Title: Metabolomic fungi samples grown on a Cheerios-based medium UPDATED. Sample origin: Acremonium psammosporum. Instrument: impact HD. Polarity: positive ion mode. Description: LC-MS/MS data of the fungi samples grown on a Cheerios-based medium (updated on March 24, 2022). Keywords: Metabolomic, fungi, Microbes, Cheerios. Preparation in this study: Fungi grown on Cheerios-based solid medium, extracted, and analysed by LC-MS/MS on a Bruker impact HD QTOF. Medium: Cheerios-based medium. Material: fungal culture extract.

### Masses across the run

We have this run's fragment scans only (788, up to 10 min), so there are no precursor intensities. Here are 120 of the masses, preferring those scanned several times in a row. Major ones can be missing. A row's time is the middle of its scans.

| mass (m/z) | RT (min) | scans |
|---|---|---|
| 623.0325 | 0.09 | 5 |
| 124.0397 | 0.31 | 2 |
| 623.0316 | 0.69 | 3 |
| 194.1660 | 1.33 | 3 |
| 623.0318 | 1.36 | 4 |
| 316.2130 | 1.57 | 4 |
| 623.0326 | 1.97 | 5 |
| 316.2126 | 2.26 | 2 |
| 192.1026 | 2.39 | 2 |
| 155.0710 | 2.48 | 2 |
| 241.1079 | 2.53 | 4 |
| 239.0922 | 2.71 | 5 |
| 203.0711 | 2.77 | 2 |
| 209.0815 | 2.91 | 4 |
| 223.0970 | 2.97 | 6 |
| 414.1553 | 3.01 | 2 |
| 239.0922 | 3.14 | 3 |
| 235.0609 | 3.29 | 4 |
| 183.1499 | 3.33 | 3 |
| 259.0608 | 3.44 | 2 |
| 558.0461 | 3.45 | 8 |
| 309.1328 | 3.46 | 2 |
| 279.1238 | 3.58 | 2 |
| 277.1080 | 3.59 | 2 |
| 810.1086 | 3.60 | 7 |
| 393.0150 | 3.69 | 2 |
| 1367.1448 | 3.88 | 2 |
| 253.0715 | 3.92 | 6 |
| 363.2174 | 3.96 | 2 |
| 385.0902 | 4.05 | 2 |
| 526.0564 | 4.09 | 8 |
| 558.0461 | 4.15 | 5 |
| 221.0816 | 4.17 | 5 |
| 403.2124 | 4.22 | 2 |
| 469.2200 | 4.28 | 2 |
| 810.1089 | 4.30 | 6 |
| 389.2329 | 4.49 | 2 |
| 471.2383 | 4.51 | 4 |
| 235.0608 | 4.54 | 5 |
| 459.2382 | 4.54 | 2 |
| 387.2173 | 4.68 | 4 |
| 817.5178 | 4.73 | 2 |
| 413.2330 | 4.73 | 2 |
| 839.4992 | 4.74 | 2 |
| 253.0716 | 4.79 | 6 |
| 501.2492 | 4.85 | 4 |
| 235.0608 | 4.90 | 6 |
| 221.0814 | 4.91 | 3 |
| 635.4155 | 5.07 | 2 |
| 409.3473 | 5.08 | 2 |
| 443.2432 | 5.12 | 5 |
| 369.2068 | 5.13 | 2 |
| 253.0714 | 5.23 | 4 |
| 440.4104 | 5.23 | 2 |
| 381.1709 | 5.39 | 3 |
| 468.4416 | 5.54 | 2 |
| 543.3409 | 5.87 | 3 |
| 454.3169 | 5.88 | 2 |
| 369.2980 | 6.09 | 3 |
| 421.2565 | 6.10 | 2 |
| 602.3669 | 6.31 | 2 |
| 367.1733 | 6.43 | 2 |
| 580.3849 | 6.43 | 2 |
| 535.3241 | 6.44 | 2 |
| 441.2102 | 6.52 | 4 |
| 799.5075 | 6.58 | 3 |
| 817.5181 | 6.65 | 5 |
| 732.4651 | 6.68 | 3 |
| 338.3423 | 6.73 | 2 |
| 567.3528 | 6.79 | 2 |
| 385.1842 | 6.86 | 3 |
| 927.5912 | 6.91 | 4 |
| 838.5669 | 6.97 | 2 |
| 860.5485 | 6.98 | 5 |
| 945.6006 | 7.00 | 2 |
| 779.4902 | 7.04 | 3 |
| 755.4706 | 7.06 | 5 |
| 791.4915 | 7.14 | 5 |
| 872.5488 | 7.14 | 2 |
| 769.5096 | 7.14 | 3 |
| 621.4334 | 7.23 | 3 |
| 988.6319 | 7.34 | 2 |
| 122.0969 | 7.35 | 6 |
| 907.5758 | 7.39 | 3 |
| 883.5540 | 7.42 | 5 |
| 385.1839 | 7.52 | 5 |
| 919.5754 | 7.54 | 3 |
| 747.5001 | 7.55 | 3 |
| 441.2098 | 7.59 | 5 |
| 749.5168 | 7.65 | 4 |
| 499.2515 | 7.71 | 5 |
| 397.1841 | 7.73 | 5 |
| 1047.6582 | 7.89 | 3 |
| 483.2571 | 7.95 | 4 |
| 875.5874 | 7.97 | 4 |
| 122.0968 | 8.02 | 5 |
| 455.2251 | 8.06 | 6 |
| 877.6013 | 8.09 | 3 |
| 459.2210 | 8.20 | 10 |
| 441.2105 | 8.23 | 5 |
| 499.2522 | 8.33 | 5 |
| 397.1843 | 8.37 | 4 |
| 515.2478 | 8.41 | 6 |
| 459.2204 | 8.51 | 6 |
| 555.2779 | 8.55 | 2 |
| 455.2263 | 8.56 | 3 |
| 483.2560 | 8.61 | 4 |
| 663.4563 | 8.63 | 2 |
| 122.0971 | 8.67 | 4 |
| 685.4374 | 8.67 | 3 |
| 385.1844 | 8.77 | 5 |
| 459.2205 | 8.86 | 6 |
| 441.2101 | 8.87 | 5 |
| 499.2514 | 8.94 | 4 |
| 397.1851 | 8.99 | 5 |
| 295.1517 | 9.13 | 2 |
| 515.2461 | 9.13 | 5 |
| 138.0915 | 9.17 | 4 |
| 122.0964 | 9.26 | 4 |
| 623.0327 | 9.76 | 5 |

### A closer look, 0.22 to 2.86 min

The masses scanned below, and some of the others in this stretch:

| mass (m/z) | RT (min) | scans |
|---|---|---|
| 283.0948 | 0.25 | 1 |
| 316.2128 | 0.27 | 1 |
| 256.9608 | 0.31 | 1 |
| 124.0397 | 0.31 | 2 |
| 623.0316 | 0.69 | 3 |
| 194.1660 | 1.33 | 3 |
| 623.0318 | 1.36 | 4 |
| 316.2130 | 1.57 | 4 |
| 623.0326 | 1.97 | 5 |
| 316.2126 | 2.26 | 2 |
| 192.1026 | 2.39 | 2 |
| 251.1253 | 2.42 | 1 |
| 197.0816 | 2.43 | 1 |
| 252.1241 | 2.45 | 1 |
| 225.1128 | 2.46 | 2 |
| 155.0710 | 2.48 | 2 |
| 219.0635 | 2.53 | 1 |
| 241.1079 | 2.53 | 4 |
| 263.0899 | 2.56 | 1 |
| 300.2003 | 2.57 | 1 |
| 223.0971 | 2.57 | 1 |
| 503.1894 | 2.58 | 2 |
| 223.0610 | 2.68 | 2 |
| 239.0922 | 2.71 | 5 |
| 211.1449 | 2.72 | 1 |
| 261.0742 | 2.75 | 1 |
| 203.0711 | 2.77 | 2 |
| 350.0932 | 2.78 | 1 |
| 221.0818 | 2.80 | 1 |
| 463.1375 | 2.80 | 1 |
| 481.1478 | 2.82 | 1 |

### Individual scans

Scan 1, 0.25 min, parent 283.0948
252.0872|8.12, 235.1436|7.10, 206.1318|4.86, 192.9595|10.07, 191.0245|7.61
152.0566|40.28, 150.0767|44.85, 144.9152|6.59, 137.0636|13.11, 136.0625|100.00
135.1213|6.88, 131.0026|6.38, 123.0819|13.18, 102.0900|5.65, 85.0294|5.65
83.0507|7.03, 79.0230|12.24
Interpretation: Small ions: 150.0767 C5H12NO4+, 136.0625 C5H6N5+.

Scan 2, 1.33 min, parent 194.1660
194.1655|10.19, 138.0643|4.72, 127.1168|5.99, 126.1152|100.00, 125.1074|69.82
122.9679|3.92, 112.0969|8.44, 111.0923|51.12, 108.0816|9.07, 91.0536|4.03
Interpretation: Composition C11H20N3+; not identified further. (p = 0.99).
Fragment ions: 194.1655 = C11H20N3+ precursor | 125.1074 = C7H13N2+ | 111.0923 = C6H11N2+ | 108.0816 = C7H10N+ | 91.0536 = C7H7+

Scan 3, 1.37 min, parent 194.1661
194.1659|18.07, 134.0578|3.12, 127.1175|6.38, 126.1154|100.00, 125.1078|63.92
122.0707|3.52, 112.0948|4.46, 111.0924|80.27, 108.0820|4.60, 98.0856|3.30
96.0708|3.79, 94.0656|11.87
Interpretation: Composition C11H20N3+; not identified further. (p = 0.99).
Fragment ions: 194.1659 = C11H20N3+ precursor | 125.1078 = C7H13N2+ | 111.0924 = C6H11N2+ | 108.0820 = C7H10N+ | 94.0656 = C6H8N+

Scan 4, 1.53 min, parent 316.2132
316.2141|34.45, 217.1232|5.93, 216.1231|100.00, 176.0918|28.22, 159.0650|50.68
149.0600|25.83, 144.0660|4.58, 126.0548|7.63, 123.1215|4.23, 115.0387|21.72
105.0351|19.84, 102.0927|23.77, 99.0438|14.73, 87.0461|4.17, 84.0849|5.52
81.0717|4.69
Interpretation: C16H30NO5+; most likely C16H29NO5 as [M+H]+. No structure assigned. (p = 0.96).
Fragment ions: 316.2141 = C16H30NO5+ precursor | 217.1232 = C14H17O2+ | 216.1231 = C10H18NO4+ | 176.0918 = C7H14NO4+ | 159.0650 = C7H11O4+ | 149.0600 = C9H9O2+ | 144.0660 = C6H10NO3+ | 126.0548 = C6H8NO2+ | 115.0387 = C5H7O3+ | 99.0438 = C5H7O2+
Candidates for C16H29NO5 [M+H]+, with the chance of each: COC(=O)CCC(=O)OCCN1C(C)(C)CC(O)CC1(C)C: 0.63 | C=C(CC(=O)OC)OOCCN1C(C)(C)CC(O)CC1(C)C: 0.06 | COC(=O)CCC(=O)OCCN1C(C)(C)CCC(O)C1(C)C: 0.03 | something else: 0.28

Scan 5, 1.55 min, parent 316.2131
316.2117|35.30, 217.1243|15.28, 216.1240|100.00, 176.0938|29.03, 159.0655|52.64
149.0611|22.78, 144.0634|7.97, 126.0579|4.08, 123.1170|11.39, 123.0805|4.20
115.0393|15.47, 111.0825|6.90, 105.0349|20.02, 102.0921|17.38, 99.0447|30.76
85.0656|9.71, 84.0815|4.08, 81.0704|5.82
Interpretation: C16H30NO5+; most likely C16H29NO5 as [M+H]+. No structure assigned. (p = 0.96).
Fragment ions: 316.2117 = C16H30NO5+ precursor | 216.1240 = C10H18NO4+ | 159.0655 = C7H11O4+ | 149.0611 = C9H9O2+ | 123.1170 = C9H15+ | 123.0805 = C8H11O+ | 115.0393 = C5H7O3+ | 102.0921 = C5H12NO+ | 99.0447 = C5H7O2+ | 85.0656 = C5H9O+ | 84.0815 = C5H10N+ | 81.0704 = C6H9+
Candidates for C16H29NO5 [M+H]+, with the chance of each: COC(=O)CCC(=O)OCCN1C(C)(C)CC(O)CC1(C)C: 0.63 | C=C(CC(=O)OC)OOCCN1C(C)(C)CC(O)CC1(C)C: 0.06 | COC(=O)CCC(=O)OCCN1C(C)(C)CCC(O)C1(C)C: 0.03 | something else: 0.28

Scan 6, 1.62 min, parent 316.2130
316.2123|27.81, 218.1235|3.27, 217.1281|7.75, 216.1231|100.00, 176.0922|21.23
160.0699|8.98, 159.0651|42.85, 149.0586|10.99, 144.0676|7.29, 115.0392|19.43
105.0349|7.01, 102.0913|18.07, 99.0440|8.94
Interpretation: C16H30NO5+; most likely C16H29NO5 as [M+H]+. No structure assigned. (p = 0.96).
Fragment ions: 316.2123 = C16H30NO5+ precursor | 216.1231 = C10H18NO4+ | 176.0922 = C7H14NO4+ | 159.0651 = C7H11O4+ | 115.0392 = C5H7O3+ | 102.0913 = C5H12NO+ | 99.0440 = C5H7O2+
Candidates for C16H29NO5 [M+H]+, with the chance of each: COC(=O)CCC(=O)OCCN1C(C)(C)CC(O)CC1(C)C: 0.63 | C=C(CC(=O)OC)OOCCN1C(C)(C)CC(O)CC1(C)C: 0.06 | COC(=O)CCC(=O)OCCN1C(C)(C)CCC(O)C1(C)C: 0.03 | something else: 0.28

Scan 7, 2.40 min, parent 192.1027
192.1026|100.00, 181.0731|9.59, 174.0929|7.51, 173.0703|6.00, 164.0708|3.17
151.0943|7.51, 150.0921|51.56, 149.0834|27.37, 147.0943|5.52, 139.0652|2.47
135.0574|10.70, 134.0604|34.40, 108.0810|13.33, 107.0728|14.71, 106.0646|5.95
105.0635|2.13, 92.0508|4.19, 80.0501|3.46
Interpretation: Composition C11H14NO2+; not identified further. (p = 1.00). Likely class: Pyridines and derivatives.
Fragment ions: 192.1026 = C11H14NO2+ precursor | 164.0708 = C9H10NO2+ | 150.0921 = C9H12NO+ | 149.0834 = C9H11NO+• | 134.0604 = C8H8NO+ | 108.0810 = C7H10N+ | 107.0728 = C7H9N+• | 106.0646 = C7H8N+ | 80.0501 = C5H6N+

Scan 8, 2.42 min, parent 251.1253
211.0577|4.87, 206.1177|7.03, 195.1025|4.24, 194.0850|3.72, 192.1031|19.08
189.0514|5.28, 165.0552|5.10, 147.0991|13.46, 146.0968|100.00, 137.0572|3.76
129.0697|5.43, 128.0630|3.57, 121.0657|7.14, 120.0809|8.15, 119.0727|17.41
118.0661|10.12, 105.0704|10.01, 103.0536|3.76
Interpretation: Small ions: 146.0968 C10H12N+, 120.0809 C8H10N+.

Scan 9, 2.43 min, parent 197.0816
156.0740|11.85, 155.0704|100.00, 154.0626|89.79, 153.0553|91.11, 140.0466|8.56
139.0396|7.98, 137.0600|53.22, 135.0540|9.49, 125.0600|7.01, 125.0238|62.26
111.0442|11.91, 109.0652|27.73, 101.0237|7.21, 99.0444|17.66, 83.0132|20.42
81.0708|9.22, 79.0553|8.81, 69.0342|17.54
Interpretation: C10H13O4+; most likely C10H12O4 as [M+H]+. No structure assigned. (p = 0.99). Likely class: Pyrans.
Fragment ions: 155.0704 = C8H11O3+ | 154.0626 = C8H10O3+• | 153.0553 = C8H9O3+ | 139.0396 = C7H7O3+ | 137.0600 = C8H9O2+ | 125.0600 = C7H9O2+ | 125.0238 = C6H5O3+ | 111.0442 = C6H7O2+ | 109.0652 = C7H9O+ | 101.0237 = C4H5O3+ | 99.0444 = C5H7O2+ | 83.0132 = C4H3O2+ | 81.0708 = C6H9+ | 79.0553 = C6H7+ | 69.0342 = C4H5O+
Candidates for C10H12O4 [M+H]+, with the chance of each: CC(=O)C(C)c1cc(O)c(C)c(=O)o1 (in silico): 0.12 | something else: 0.88

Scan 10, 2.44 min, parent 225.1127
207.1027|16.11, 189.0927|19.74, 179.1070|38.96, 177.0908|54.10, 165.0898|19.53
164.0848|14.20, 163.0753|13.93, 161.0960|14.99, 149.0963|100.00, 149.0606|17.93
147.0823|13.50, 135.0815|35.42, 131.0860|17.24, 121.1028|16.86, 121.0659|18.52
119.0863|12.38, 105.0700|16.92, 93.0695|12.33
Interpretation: C12H17O4+; most likely C12H16O4 as [M+H]+. No structure assigned. (p = 0.97). Likely class: Azaphilones.
Fragment ions: 207.1027 = C12H15O3+ | 179.1070 = C11H15O2+ | 177.0908 = C11H13O2+ | 163.0753 = C10H11O2+ | 161.0960 = C11H13O+ | 149.0963 = C10H13O+ | 149.0606 = C9H9O2+ | 135.0815 = C9H11O+ | 131.0860 = C10H11+ | 121.0659 = C8H9O+ | 119.0863 = C9H11+ | 105.0700 = C8H9+ | 93.0695 = C7H9+

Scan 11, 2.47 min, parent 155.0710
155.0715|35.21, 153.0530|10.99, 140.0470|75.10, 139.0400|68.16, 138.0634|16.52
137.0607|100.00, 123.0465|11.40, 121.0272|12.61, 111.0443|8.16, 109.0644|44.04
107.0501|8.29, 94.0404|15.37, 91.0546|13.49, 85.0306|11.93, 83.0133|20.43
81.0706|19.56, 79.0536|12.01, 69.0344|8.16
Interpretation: Composition C8H11O3+; not identified further. May be an in-source fragment. (p = 1.00).
Fragment ions: 155.0715 = C8H11O3+ precursor | 140.0470 = C7H8O3+• | 139.0400 = C7H7O3+ | 137.0607 = C8H9O2+ | 111.0443 = C6H7O2+ | 109.0644 = C7H9O+ | 107.0501 = C7H7O+ | 91.0546 = C7H7+ | 83.0133 = C4H3O2+ | 81.0706 = C6H9+ | 79.0536 = C6H7+ | 69.0344 = C4H5O+

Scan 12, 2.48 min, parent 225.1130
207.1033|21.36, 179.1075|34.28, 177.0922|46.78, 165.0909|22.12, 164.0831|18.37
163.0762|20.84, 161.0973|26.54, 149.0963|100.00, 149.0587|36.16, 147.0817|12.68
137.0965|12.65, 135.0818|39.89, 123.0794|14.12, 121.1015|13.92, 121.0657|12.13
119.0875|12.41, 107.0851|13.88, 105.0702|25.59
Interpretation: C12H17O4+; most likely C12H16O4 as [M+H]+. No structure assigned. (p = 0.97). Likely class: Azaphilones.
Fragment ions: 179.1075 = C11H15O2+ | 177.0922 = C11H13O2+ | 165.0909 = C10H13O2+ | 164.0831 = C10H12O2+• | 163.0762 = C10H11O2+ | 161.0973 = C11H13O+ | 149.0963 = C10H13O+ | 147.0817 = C10H11O+ | 137.0965 = C9H13O+ | 135.0818 = C9H11O+ | 121.1015 = C9H13+ | 121.0657 = C8H9O+ | 107.0851 = C8H11+ | 105.0702 = C8H9+

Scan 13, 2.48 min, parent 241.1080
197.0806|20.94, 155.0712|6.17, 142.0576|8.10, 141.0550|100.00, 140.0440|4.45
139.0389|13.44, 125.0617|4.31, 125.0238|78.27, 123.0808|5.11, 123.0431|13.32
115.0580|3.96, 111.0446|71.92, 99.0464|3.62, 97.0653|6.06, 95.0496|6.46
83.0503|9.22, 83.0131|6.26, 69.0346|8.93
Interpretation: C12H17O5+; most likely C12H16O5 as [M+H]+. No structure assigned. (p = 0.98). Likely class: Pyrans.
Fragment ions: 197.0806 = C10H13O4+ | 155.0712 = C8H11O3+ | 141.0550 = C7H9O3+ | 139.0389 = C7H7O3+ | 125.0238 = C6H5O3+ | 123.0808 = C8H11O+ | 111.0446 = C6H7O2+ | 97.0653 = C6H9O+ | 95.0496 = C6H7O+ | 83.0503 = C5H7O+ | 83.0131 = C4H3O2+ | 69.0346 = C4H5O+
Candidates for C12H16O5 [M+H]+, with the chance of each: Cc1c(O)cc(CC(=O)C(C)C(C)O)oc1=O (in silico): 0.13 | something else: 0.87

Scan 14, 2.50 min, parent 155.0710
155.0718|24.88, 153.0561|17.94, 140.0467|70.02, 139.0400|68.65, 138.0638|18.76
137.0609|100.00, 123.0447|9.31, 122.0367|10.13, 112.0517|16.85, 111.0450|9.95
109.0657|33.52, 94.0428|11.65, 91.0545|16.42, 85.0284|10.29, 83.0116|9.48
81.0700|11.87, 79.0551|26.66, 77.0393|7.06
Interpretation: C8H11O3+; most likely C8H10O3 as [M+H]+. No structure assigned. (p = 0.99).
Fragment ions: 155.0718 = C8H11O3+ precursor | 140.0467 = C7H8O3+• | 139.0400 = C7H7O3+ | 137.0609 = C8H9O2+ | 122.0367 = C7H6O2+• | 111.0450 = C6H7O2+ | 109.0657 = C7H9O+ | 91.0545 = C7H7+ | 85.0284 = C4H5O2+ | 81.0700 = C6H9+ | 79.0551 = C6H7+ | 77.0393 = C6H5+

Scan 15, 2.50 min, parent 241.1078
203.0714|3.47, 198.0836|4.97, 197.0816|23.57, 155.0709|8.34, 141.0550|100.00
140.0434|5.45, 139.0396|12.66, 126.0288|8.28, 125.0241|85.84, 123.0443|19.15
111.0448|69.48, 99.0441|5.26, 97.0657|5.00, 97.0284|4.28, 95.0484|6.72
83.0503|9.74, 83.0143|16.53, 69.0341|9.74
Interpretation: C12H17O5+; most likely C12H16O5 as [M+H]+. No structure assigned. (p = 0.99). Likely class: Pyrans.
Fragment ions: 197.0816 = C10H13O4+ | 155.0709 = C8H11O3+ | 141.0550 = C7H9O3+ | 139.0396 = C7H7O3+ | 125.0241 = C6H5O3+ | 111.0448 = C6H7O2+ | 99.0441 = C5H7O2+ | 97.0657 = C6H9O+ | 97.0284 = C5H5O2+ | 83.0503 = C5H7O+ | 69.0341 = C4H5O+
Candidates for C12H16O5 [M+H]+, with the chance of each: Cc1c(O)cc(CC(=O)C(C)C(C)O)oc1=O (in silico): 0.13 | something else: 0.87

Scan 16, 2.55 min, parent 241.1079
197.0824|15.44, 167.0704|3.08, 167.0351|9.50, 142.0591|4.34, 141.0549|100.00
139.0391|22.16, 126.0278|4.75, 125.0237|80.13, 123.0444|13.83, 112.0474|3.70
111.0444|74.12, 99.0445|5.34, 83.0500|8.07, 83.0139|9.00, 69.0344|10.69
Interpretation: Composition C12H17O5+; not identified further. (p = 1.00). Likely class: Pyrans.
Fragment ions: 197.0824 = C10H13O4+ | 167.0351 = C8H7O4+ | 141.0549 = C7H9O3+ | 139.0391 = C7H7O3+ | 125.0237 = C6H5O3+ | 111.0444 = C6H7O2+ | 99.0445 = C5H7O2+ | 83.0500 = C5H7O+ | 83.0139 = C4H3O2+ | 69.0344 = C4H5O+

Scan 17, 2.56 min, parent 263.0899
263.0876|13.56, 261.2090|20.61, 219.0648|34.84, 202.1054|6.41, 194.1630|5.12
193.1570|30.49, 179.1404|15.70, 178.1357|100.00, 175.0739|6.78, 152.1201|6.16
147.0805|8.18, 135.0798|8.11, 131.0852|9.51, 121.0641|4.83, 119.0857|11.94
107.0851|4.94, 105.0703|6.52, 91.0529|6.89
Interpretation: Elutes with scan 13, and together they fit one molecule, C12H16O5, as [M+H]+ there and [M+Na]+ here. So this ion is probably C12H16NaO5+.

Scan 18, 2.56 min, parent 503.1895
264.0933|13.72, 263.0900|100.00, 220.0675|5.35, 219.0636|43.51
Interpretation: Elutes with scan 13, and together they fit one molecule, C12H16O5, as [M+H]+ there and [2M+Na]+ here. That would make the ion C24H32NaO10+.
Fragment ions: 263.0900 = C12H16NaO5+ | 219.0636 = C10H12NaO4+

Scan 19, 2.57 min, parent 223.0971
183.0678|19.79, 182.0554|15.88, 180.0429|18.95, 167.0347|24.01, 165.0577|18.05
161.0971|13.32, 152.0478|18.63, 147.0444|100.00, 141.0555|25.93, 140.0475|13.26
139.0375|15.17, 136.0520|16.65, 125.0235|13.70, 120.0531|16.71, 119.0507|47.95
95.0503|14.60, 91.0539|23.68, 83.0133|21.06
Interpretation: Composition C12H15O4+; not identified further. (p = 0.99).
Fragment ions: 180.0429 = C9H8O4+• | 167.0347 = C8H7O4+ | 161.0971 = C11H13O+ | 152.0478 = C8H8O3+• | 147.0444 = C9H7O2+ | 141.0555 = C7H9O3+ | 140.0475 = C7H8O3+• | 136.0520 = C8H8O2+• | 125.0235 = C6H5O3+ | 95.0503 = C6H7O+ | 91.0539 = C7H7+ | 83.0133 = C4H3O2+

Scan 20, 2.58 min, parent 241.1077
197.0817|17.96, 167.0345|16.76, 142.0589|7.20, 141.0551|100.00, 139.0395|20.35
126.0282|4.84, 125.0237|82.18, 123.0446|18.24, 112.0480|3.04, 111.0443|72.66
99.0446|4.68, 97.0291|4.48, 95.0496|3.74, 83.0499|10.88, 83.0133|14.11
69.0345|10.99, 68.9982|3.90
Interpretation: C12H17O5+; most likely C12H16O5 as [M+H]+. No structure assigned. (p = 1.00). Likely class: Pyrans.
Fragment ions: 197.0817 = C10H13O4+ | 167.0345 = C8H7O4+ | 141.0551 = C7H9O3+ | 139.0395 = C7H7O3+ | 125.0237 = C6H5O3+ | 111.0443 = C6H7O2+ | 99.0446 = C5H7O2+ | 97.0291 = C5H5O2+ | 83.0499 = C5H7O+ | 83.0133 = C4H3O2+ | 69.0345 = C4H5O+
Candidates for C12H16O5 [M+H]+, with the chance of each: Cc1c(O)cc(CC(=O)C(C)C(C)O)oc1=O (in silico): 0.13 | something else: 0.87

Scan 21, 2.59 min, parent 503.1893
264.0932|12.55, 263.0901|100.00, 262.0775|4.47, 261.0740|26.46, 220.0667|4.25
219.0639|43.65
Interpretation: Appears at about the same time as scan 13, and the two masses fit one molecule, C12H16O5, as [M+H]+ there and [2M+Na]+ here. The ion is then C24H32NaO10+.
Fragment ions: 263.0901 = C12H16NaO5+ | 261.0740 = C12H14NaO5+ | 219.0639 = C10H12NaO4+

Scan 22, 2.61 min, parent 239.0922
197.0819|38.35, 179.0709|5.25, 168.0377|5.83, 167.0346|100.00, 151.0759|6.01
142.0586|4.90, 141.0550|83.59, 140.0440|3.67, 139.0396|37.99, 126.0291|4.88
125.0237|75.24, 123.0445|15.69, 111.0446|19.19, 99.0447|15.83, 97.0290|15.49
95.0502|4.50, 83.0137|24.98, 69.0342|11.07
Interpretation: C12H15O5+; most likely C12H14O5 as [M+H]+. No structure assigned. (p = 0.99). Likely class: Pyrans.
Fragment ions: 197.0819 = C10H13O4+ | 179.0709 = C10H11O3+ | 167.0346 = C8H7O4+ | 151.0759 = C9H11O2+ | 141.0550 = C7H9O3+ | 139.0396 = C7H7O3+ | 125.0237 = C6H5O3+ | 111.0446 = C6H7O2+ | 99.0447 = C5H7O2+ | 97.0290 = C5H5O2+ | 95.0502 = C6H7O+ | 83.0137 = C4H3O2+ | 69.0342 = C4H5O+
Candidates for C12H14O5 [M+H]+, with the chance of each: CC(=O)C(C)C(=O)Cc1cc(O)c(C)c(=O)o1 (in silico): 0.17 | something else: 0.83

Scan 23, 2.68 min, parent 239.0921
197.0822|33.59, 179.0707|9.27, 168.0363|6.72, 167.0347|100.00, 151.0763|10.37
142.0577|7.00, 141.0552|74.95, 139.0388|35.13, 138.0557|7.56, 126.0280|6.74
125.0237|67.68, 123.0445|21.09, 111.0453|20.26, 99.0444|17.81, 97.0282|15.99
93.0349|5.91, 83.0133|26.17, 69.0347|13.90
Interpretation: C12H15O5+; most likely C12H14O5 as [M+H]+. No structure assigned. (p = 0.99). Likely class: Pyrans.
Fragment ions: 197.0822 = C10H13O4+ | 179.0707 = C10H11O3+ | 167.0347 = C8H7O4+ | 151.0763 = C9H11O2+ | 141.0552 = C7H9O3+ | 139.0388 = C7H7O3+ | 125.0237 = C6H5O3+ | 111.0453 = C6H7O2+ | 99.0444 = C5H7O2+ | 97.0282 = C5H5O2+ | 83.0133 = C4H3O2+ | 69.0347 = C4H5O+
Candidates for C12H14O5 [M+H]+, with the chance of each: CC(=O)C(C)C(=O)Cc1cc(O)c(C)c(=O)o1 (in silico): 0.17 | something else: 0.83

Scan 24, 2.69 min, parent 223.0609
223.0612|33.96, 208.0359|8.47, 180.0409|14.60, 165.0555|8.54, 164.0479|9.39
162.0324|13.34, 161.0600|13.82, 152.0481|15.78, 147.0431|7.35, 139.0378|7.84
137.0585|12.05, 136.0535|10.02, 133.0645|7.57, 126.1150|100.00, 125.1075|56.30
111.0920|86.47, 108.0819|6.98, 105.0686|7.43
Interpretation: Best ion formula, uncertain: C11H11O5+. Much of the strong signal is not assigned to this ion.

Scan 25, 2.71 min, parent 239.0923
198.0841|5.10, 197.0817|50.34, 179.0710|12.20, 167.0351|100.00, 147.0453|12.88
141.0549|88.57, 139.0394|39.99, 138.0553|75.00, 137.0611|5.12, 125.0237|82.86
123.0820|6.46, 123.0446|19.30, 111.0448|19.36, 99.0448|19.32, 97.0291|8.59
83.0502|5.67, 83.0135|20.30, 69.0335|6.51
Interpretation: C12H15O5+; most likely C12H14O5 as [M+H]+. No structure assigned. (p = 0.97). Likely class: Pyrans.
Fragment ions: 197.0817 = C10H13O4+ | 179.0710 = C10H11O3+ | 167.0351 = C8H7O4+ | 147.0453 = C9H7O2+ | 141.0549 = C7H9O3+ | 139.0394 = C7H7O3+ | 137.0611 = C8H9O2+ | 125.0237 = C6H5O3+ | 111.0448 = C6H7O2+ | 99.0448 = C5H7O2+ | 97.0291 = C5H5O2+ | 83.0502 = C5H7O+ | 83.0135 = C4H3O2+ | 69.0335 = C4H5O+
Candidates for C12H14O5 [M+H]+, with the chance of each: CC(=O)C(C)C(=O)Cc1cc(O)c(C)c(=O)o1 (in silico): 0.17 | something else: 0.83

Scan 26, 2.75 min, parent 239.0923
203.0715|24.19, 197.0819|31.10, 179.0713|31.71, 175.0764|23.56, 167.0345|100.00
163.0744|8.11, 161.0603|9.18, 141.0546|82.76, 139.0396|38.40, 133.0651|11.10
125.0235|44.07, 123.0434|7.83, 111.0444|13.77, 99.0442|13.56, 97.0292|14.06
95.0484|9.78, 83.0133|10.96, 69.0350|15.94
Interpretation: C12H15O5+; most likely C12H14O5 as [M+H]+. No structure assigned. (p = 0.96). Likely class: Pyrans.
Fragment ions: 203.0715 = C12H11O3+ | 197.0819 = C10H13O4+ | 179.0713 = C10H11O3+ | 175.0764 = C11H11O2+ | 167.0345 = C8H7O4+ | 161.0603 = C10H9O2+ | 141.0546 = C7H9O3+ | 139.0396 = C7H7O3+ | 133.0651 = C9H9O+ | 125.0235 = C6H5O3+ | 111.0444 = C6H7O2+ | 99.0442 = C5H7O2+ | 97.0292 = C5H5O2+ | 83.0133 = C4H3O2+
Candidates for C12H14O5 [M+H]+, with the chance of each: CC(=O)C(C)C(=O)Cc1cc(O)c(C)c(=O)o1 (in silico): 0.17 | something else: 0.83

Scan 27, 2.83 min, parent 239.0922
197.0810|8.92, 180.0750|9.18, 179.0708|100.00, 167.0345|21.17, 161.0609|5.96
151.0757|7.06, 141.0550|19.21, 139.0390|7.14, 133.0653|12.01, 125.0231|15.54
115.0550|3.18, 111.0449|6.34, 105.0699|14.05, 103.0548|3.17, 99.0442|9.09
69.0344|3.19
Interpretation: C12H15O5+; most likely C12H14O5 as [M+H]+. No structure assigned. (p = 0.86).
Fragment ions: 197.0810 = C10H13O4+ | 179.0708 = C10H11O3+ | 167.0345 = C8H7O4+ | 161.0609 = C10H9O2+ | 151.0757 = C9H11O2+ | 141.0550 = C7H9O3+ | 139.0390 = C7H7O3+ | 133.0653 = C9H9O+ | 125.0231 = C6H5O3+ | 111.0449 = C6H7O2+ | 105.0699 = C8H9+ | 99.0442 = C5H7O2+

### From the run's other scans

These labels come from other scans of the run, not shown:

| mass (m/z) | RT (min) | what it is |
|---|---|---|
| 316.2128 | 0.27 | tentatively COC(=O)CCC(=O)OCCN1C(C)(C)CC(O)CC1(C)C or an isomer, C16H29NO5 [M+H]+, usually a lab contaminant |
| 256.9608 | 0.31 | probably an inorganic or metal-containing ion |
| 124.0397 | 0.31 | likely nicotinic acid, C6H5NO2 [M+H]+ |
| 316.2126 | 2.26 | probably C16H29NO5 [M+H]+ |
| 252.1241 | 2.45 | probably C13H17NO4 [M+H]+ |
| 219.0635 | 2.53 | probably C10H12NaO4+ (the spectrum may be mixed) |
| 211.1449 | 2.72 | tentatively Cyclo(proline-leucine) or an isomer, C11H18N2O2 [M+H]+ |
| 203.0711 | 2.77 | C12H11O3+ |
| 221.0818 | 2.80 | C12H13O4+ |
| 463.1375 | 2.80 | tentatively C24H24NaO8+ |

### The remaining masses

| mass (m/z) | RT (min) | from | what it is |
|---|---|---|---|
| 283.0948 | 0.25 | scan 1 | not assigned |
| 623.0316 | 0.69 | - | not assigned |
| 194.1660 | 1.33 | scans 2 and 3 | C11H20N3+ |
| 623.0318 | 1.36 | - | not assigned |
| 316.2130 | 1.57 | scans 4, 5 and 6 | probably C16H29NO5 [M+H]+ |
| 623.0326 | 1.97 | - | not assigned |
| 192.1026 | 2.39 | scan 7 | C11H14NO2+ |
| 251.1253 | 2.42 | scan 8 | not assigned |
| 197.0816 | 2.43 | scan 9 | probably C10H12O4 [M+H]+ |
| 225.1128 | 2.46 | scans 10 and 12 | probably C12H16O4 [M+H]+ |
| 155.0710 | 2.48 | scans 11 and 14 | probably C8H10O3 [M+H]+ |
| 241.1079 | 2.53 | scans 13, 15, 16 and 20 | probably C12H16O5 [M+H]+ |
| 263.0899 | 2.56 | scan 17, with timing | probably [M+Na]+ of the molecule that gives 241.1079 (C12H16O5) |
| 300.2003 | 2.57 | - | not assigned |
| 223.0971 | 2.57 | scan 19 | C12H15O4+ |
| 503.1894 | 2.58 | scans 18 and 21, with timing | probably [2M+Na]+ of the molecule that gives 241.1079 (C12H16O5) |
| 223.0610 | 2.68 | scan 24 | tentatively C11H11O5+ (the spectrum may be mixed) |
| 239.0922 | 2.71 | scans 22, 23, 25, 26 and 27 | probably C12H14O5 [M+H]+ |
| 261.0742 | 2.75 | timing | probably [M+Na]+ of the molecule that gives 239.0922 (C12H14O5) |
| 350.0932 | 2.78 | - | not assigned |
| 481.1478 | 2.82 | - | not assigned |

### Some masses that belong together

- At 2.53 min, 3 masses probably come from one molecule, C12H16O5: 241.1079 [M+H]+, 263.0899 [M+Na]+ and 503.1894 [2M+Na]+.
- At 2.71 min, 2 masses probably come from one molecule, C12H14O5: 239.0922 [M+H]+ and 261.0742 [M+Na]+.